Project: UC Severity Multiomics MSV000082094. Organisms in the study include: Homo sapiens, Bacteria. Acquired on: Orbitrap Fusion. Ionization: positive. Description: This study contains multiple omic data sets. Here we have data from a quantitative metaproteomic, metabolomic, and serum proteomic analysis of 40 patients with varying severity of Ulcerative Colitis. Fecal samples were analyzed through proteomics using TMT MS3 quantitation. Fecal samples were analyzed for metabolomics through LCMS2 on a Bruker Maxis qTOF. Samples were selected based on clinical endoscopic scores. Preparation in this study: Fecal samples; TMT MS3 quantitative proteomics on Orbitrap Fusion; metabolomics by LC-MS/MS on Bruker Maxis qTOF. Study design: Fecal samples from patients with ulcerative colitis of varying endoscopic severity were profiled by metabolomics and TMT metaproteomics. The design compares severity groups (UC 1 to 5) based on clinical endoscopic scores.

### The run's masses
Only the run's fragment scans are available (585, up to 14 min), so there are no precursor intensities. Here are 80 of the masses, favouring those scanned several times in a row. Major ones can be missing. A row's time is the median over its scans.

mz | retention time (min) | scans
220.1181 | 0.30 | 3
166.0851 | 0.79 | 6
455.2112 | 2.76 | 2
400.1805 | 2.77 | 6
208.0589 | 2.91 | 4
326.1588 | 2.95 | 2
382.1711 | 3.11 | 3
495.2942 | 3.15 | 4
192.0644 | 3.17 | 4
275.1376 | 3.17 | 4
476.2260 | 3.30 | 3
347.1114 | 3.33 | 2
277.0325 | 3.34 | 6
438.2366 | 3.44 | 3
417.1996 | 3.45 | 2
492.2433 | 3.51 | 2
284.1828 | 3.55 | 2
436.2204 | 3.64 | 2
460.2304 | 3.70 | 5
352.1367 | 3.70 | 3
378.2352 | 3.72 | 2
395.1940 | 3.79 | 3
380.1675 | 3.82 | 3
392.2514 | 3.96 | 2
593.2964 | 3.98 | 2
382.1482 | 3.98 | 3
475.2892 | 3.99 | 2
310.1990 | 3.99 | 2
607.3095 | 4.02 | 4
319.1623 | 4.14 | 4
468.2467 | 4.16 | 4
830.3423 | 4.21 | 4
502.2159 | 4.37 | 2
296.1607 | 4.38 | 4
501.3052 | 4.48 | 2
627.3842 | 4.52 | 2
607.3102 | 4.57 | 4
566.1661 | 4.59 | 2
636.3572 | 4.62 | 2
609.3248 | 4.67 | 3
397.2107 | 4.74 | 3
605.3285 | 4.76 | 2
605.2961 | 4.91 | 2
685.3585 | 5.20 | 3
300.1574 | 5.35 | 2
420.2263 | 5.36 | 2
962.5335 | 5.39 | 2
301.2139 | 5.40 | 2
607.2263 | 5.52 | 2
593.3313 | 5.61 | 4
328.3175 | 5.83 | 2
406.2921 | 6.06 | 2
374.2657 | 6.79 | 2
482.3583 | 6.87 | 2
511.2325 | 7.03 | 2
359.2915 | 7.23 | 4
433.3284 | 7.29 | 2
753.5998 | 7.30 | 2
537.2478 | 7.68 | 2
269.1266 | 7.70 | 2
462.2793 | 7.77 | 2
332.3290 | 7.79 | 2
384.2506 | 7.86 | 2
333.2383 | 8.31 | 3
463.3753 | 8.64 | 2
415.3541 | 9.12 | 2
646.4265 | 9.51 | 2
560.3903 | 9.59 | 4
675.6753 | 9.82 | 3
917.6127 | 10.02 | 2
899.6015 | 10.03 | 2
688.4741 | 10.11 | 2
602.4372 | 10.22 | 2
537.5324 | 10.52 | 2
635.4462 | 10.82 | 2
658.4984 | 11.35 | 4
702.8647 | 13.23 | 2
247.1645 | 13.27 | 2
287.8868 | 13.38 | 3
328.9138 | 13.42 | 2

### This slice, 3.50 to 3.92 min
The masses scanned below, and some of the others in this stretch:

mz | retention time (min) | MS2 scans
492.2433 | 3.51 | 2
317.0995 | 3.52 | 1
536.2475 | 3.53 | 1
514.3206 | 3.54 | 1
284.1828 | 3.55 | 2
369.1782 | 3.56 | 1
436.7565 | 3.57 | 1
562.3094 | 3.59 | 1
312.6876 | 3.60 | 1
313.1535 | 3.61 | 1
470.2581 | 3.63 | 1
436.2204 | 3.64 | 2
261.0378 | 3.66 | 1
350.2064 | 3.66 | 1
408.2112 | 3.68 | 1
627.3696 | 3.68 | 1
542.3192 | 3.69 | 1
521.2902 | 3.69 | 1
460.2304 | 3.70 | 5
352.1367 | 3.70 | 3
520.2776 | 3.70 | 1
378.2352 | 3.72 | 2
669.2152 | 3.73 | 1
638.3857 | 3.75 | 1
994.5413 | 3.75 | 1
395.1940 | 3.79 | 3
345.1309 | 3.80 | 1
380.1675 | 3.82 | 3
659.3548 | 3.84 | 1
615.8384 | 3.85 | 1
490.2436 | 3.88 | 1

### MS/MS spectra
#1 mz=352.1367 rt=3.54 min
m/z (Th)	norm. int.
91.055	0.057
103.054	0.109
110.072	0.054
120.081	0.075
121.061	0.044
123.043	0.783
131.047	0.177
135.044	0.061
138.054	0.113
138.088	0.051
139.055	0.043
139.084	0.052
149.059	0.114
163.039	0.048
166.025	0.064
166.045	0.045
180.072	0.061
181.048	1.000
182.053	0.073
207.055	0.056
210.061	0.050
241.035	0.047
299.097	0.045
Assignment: Assigned ions: 181.048 C9H9O4+, 149.059 C9H9O2+, 123.043 C7H7O2+. Best ion formula, uncertain: C17H22NO7+.

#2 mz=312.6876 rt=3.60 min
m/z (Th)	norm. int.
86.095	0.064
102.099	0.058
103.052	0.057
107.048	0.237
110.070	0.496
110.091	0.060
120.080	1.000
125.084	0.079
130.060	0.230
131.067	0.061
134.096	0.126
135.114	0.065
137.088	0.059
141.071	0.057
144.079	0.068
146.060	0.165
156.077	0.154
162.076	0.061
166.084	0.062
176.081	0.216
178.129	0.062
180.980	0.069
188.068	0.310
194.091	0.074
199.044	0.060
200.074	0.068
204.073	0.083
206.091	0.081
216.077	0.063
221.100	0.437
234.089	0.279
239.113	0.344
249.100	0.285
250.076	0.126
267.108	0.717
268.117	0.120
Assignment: Low-mass fragments fit 110.070 C5H8N3+.

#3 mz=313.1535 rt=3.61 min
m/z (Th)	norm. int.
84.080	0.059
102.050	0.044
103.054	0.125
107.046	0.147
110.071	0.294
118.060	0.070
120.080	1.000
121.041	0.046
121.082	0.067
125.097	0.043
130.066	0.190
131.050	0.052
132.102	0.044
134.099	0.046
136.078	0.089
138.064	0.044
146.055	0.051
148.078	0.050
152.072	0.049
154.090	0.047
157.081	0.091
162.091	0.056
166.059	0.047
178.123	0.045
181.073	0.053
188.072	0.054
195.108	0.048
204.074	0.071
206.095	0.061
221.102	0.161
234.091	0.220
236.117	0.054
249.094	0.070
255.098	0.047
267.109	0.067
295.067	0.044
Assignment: Assigned product ions: 234.091 C16H12NO+, 206.095 C15H12N+, 120.080 C8H10N+, 103.054 C8H7+. C18H21N2O3+; most likely C18H20N2O3 as [M+H]+. No structure assigned.
Ranked candidates for C18H20N2O3 [M+H]+:
- 48% Phe-Phe, NC(Cc1ccccc1)C(=O)NC(Cc1ccccc1)C(=O)O
- 3% NC(Cc1ccccc1)C(=O)NC(C=O)Cc1ccc(O)cc1
- 49% none of these

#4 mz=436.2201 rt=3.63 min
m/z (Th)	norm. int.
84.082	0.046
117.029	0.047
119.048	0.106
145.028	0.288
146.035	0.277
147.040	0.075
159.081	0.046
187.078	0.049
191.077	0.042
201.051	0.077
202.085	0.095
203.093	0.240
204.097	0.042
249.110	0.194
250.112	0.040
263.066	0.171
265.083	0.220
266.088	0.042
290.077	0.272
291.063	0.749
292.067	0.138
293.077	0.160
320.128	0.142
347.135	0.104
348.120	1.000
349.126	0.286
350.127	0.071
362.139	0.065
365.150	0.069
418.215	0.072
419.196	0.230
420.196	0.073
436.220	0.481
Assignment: Fragments: 419.196 C25H27N2O4+, 348.120 C21H18NO4+, 320.128 C20H18NO3+, 291.063 C18H11O4+, 146.035 C7H4N3O+, 145.028 C9H5O2+. C25H30N3O4+; most likely C25H29N3O4 as [M+H]+. No structure assigned.
Ranked candidates for C25H29N3O4 [M+H]+:
- 28% Cadabicine, O=C1C=Cc2ccc(O)c(c2)Oc2ccc(cc2)C=CC(=O)NCCCNCCCCN1
- 8% O=C1C=Cc2ccc(cc2)Oc2cc(ccc2O)C=CC(=O)NCCCNCCCCN1 (in silico)
- 64% none of these

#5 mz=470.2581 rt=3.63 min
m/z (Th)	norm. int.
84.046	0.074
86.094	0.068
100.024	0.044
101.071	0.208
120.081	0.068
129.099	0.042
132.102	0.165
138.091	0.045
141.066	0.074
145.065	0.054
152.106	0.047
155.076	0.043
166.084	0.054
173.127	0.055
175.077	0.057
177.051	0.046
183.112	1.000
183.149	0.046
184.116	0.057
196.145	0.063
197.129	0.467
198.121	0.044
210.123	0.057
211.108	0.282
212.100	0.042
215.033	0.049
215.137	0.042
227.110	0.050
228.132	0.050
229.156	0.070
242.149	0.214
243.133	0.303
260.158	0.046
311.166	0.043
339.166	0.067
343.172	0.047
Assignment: Assigned product ions: 243.133 C11H19N2O4+, 211.108 C10H15N2O3+, 197.129 C10H17N2O2+, 183.112 C9H15N2O2+. C21H36N5O7+; most likely C21H35N5O7 as [M+H]+. No structure assigned.
Ranked candidates for C21H35N5O7 [M+H]+:
- 8% CC(C)CC(NC(=O)C(CCC(N)=O)NC(=O)C(NC(=O)C1CCC(=O)N1)C(C)C)C(=O)O (in silico)
- 7% CCC(C)C(NC(=O)C(CCC(N)=O)NC(=O)C(NC(=O)C1CCC(=O)N1)C(C)C)C(=O)O (in silico)
- 85% none of these

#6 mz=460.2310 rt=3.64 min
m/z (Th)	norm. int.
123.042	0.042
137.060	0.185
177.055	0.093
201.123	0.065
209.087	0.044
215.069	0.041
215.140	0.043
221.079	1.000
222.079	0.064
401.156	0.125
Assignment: Peaks explained: 221.079 C12H13O4+, 137.060 C8H9O2+. Best ion formula, uncertain: C25H34NO7+.
Ranked candidates for C25H34NO7 [M]+:
- 11% COc1cc(CC(CO)Oc2ccc(C=CC(=O)OCC[N+](C)(C)C)cc2OC)ccc1O (in silico)
- 89% none of these

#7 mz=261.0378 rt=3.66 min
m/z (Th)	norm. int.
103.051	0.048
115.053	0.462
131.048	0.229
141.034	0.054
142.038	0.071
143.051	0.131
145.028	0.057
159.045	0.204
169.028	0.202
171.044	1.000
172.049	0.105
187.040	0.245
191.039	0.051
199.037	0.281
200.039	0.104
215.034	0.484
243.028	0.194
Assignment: Fragments: 215.034 C12H7O4+, 171.044 C11H7O2+, 115.053 C9H7+. C13H9O6+; most likely C13H8O6 as [M+H]+. No structure assigned.
Ranked candidates for C13H8O6 [M+H]+:
- 36% Urolithin D, O=c1oc2c(O)c(O)ccc2c2cc(O)c(O)cc12
- 3% 6-(2-carboxyethenyl)-4-oxochromene-2-carboxylic acid, O=C(O)C=Cc1ccc2oc(C(=O)O)cc(=O)c2c1
- 61% none of these

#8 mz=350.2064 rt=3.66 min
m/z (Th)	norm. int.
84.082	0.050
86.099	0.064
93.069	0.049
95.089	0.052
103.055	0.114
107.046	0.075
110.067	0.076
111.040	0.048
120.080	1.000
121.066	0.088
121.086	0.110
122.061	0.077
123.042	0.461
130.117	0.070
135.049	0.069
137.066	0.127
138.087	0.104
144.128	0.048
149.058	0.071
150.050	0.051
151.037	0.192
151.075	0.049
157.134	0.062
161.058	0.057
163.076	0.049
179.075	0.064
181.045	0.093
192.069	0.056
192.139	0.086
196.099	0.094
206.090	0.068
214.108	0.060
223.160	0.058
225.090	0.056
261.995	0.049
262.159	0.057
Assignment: C18H28N3O4+; most likely C18H27N3O4 as [M+H]+. No structure assigned. This scan alone may not settle the call.
Ranked candidates for C18H27N3O4 [M+H]+:
- 19% Phe-Ala-Ile, CCC(C)C(NC(=O)C(C)NC(=O)C(N)Cc1ccccc1)C(=O)O
- 5% Ala-Phe-Ile, CCC(C)C(NC(=O)C(Cc1ccccc1)NC(=O)C(C)N)C(=O)O
- 3% Ala-Phe-Leu, CC(C)CC(NC(=O)C(Cc1ccccc1)NC(=O)C(C)N)C(=O)O
- 3% Phe-Ala-Leu, CC(C)CC(NC(=O)C(C)NC(=O)C(N)Cc1ccccc1)C(=O)O
- 3% Phe-Ile-Ala, CCC(C)C(NC(=O)C(N)Cc1ccccc1)C(=O)NC(C)C(=O)O
- 67% none of these

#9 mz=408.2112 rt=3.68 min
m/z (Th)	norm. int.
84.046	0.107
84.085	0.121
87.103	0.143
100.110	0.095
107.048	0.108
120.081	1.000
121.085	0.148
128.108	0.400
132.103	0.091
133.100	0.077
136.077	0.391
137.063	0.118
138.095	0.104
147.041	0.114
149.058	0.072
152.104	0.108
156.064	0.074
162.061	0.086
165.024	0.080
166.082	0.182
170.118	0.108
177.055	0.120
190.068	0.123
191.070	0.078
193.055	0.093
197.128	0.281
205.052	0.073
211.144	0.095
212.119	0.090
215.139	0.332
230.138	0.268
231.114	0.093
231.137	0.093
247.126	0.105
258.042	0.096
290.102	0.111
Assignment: Assigned product ions: 290.102 C15H16NO5+, 247.126 C10H19N2O5+, 230.138 C11H20NO4+, 215.139 C10H19N2O3+, 197.128 C10H17N2O2+, 120.081 C8H10N+. C20H30N3O6+; most likely C20H29N3O6 as [M+H]+. No structure assigned.
Ranked candidates for C20H29N3O6 [M+H]+:
- 16% Glu-Leu-Phe, CC(C)CC(NC(=O)C(N)CCC(=O)O)C(=O)NC(Cc1ccccc1)C(=O)O
- 11% Glu-Ile-Phe, CCC(C)C(NC(=O)C(N)CCC(=O)O)C(=O)NC(Cc1ccccc1)C(=O)O
- 7% Phe-Leu-Glu, CC(C)CC(NC(=O)C(N)Cc1ccccc1)C(=O)NC(CCC(=O)O)C(=O)O
- 5% Phe-Glu-Leu, CC(C)CC(NC(=O)C(CCC(=O)O)NC(=O)C(N)Cc1ccccc1)C(=O)O
- 4% Glu-Phe-Leu, CC(C)CC(NC(=O)C(Cc1ccccc1)NC(=O)C(N)CCC(=O)O)C(=O)O
- 57% none of these

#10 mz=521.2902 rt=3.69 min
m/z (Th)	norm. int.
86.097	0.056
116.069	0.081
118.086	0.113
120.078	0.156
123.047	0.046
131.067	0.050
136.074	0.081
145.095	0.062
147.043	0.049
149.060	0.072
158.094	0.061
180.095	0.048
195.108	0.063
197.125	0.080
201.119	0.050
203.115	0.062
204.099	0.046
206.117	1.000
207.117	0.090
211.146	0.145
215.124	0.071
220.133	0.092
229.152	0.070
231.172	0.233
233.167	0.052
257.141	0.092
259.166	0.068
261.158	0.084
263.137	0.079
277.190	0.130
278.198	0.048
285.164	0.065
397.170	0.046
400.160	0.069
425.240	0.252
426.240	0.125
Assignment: Low-mass fragments fit 118.086 C5H12NO2+, 116.069 C5H10NO2+.

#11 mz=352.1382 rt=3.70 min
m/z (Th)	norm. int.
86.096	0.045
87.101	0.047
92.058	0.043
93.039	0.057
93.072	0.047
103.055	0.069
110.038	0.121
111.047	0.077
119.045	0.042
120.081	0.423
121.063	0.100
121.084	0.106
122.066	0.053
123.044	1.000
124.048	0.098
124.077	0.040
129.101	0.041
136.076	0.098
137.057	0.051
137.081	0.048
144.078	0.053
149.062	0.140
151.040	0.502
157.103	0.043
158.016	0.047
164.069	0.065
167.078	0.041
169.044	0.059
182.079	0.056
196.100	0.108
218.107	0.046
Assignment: Best ion formula, uncertain: C17H22NO7+. This scan alone may not settle the call.

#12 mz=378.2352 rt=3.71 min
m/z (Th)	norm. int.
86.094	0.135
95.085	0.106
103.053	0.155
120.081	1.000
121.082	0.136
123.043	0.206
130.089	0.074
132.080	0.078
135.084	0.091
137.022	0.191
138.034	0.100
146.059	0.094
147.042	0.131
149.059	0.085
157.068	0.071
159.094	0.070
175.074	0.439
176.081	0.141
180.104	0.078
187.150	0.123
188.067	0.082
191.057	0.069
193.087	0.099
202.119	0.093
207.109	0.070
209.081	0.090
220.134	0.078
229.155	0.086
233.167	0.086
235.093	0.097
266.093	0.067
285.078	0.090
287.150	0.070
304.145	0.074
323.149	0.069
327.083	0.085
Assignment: Peaks explained: 175.074 C11H11O2+, 137.022 C7H5O3+, 123.043 C7H7O2+, 120.081 C8H10N+. C20H32N3O4+; most likely C20H31N3O4 as [M+H]+. No structure assigned.
Ranked candidates for C20H31N3O4 [M+H]+:
- 7% Phe-Val-Ile, CCC(C)C(NC(=O)C(NC(=O)C(N)Cc1ccccc1)C(C)C)C(=O)O
- 7% Phe-Ile-Val, CCC(C)C(NC(=O)C(N)Cc1ccccc1)C(=O)NC(C(=O)O)C(C)C
- 86% none of these

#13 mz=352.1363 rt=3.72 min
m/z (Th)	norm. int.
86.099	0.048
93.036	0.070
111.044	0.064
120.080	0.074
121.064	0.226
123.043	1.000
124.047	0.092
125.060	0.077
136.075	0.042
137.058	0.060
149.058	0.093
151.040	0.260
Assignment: Assigned ions: 149.058 C9H9O2+, 125.060 C7H9O2+, 123.043 C7H7O2+, 121.064 C8H9O+. Best ion formula, uncertain: C17H22NO7+.

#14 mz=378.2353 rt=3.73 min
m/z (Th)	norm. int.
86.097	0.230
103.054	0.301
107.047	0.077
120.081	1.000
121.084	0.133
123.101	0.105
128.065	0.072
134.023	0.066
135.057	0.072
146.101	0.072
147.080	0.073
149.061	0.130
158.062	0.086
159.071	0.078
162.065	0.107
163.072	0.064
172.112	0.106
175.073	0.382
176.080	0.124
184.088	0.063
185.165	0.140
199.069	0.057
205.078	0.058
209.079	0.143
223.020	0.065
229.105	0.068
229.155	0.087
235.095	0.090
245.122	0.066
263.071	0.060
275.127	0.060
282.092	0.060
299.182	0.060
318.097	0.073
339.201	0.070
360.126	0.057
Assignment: Assigned product ions: 120.081 C8H10N+, 103.054 C8H7+. C20H32N3O4+; most likely C20H31N3O4 as [M+H]+. No structure assigned.
Ranked candidates for C20H31N3O4 [M+H]+:
- 16% Phe-Val-Ile, CCC(C)C(NC(=O)C(NC(=O)C(N)Cc1ccccc1)C(C)C)C(=O)O
- 7% Phe-Ile-Val, CCC(C)C(NC(=O)C(N)Cc1ccccc1)C(=O)NC(C(=O)O)C(C)C
- 3% Phe-Leu-Val, CC(C)CC(NC(=O)C(N)Cc1ccccc1)C(=O)NC(C(=O)O)C(C)C
- 74% none of these

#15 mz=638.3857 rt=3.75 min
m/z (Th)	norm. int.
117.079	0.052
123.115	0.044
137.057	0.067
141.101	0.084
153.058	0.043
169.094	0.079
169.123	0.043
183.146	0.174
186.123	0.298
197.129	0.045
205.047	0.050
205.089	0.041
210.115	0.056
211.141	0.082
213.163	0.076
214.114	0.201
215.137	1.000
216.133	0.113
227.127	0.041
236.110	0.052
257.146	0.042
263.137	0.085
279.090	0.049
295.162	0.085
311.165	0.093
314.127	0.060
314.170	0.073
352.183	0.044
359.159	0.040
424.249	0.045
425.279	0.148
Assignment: C30H52N7O8+; most likely C30H51N7O8 as [M+H]+. No structure assigned. This scan alone may not settle the call.

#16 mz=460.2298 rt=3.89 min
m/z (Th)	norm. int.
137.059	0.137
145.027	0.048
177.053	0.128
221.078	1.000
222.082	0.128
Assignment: Peaks explained: 221.078 C12H13O4+, 177.053 C10H9O3+, 145.027 C9H5O2+, 137.059 C8H9O2+. Best ion formula, uncertain: C25H34NO7+.
Ranked candidates for C25H34NO7 [M]+:
- 11% COc1cc(CC(CO)Oc2ccc(C=CC(=O)OCC[N+](C)(C)C)cc2OC)ccc1O (in silico)
- 89% none of these

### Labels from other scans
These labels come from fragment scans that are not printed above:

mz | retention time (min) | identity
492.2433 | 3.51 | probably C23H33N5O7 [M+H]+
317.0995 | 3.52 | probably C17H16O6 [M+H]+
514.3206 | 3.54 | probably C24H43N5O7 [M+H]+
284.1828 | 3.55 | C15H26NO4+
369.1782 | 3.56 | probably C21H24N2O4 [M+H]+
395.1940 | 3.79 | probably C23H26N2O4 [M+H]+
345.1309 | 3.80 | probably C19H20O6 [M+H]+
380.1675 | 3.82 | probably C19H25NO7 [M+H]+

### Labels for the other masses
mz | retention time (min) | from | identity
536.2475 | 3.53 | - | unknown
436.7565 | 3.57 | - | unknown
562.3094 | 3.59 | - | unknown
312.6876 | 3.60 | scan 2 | unknown
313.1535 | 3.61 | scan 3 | probably C18H20N2O3 [M+H]+
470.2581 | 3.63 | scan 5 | probably C21H35N5O7 [M+H]+
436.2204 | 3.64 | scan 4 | probably C25H29N3O4 [M+H]+
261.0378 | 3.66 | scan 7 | probably C13H8O6 [M+H]+
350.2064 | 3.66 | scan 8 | probably C18H27N3O4 [M+H]+
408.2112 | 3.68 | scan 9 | probably C20H29N3O6 [M+H]+
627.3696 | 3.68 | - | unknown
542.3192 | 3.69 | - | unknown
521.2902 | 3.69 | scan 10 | unknown
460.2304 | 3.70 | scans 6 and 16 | tentatively C25H34NO7+
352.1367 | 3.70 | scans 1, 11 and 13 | tentatively C17H22NO7+
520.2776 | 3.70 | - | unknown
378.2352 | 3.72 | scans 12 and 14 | probably C20H31N3O4 [M+H]+
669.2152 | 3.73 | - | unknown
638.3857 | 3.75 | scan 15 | probably C30H51N7O8 [M+H]+
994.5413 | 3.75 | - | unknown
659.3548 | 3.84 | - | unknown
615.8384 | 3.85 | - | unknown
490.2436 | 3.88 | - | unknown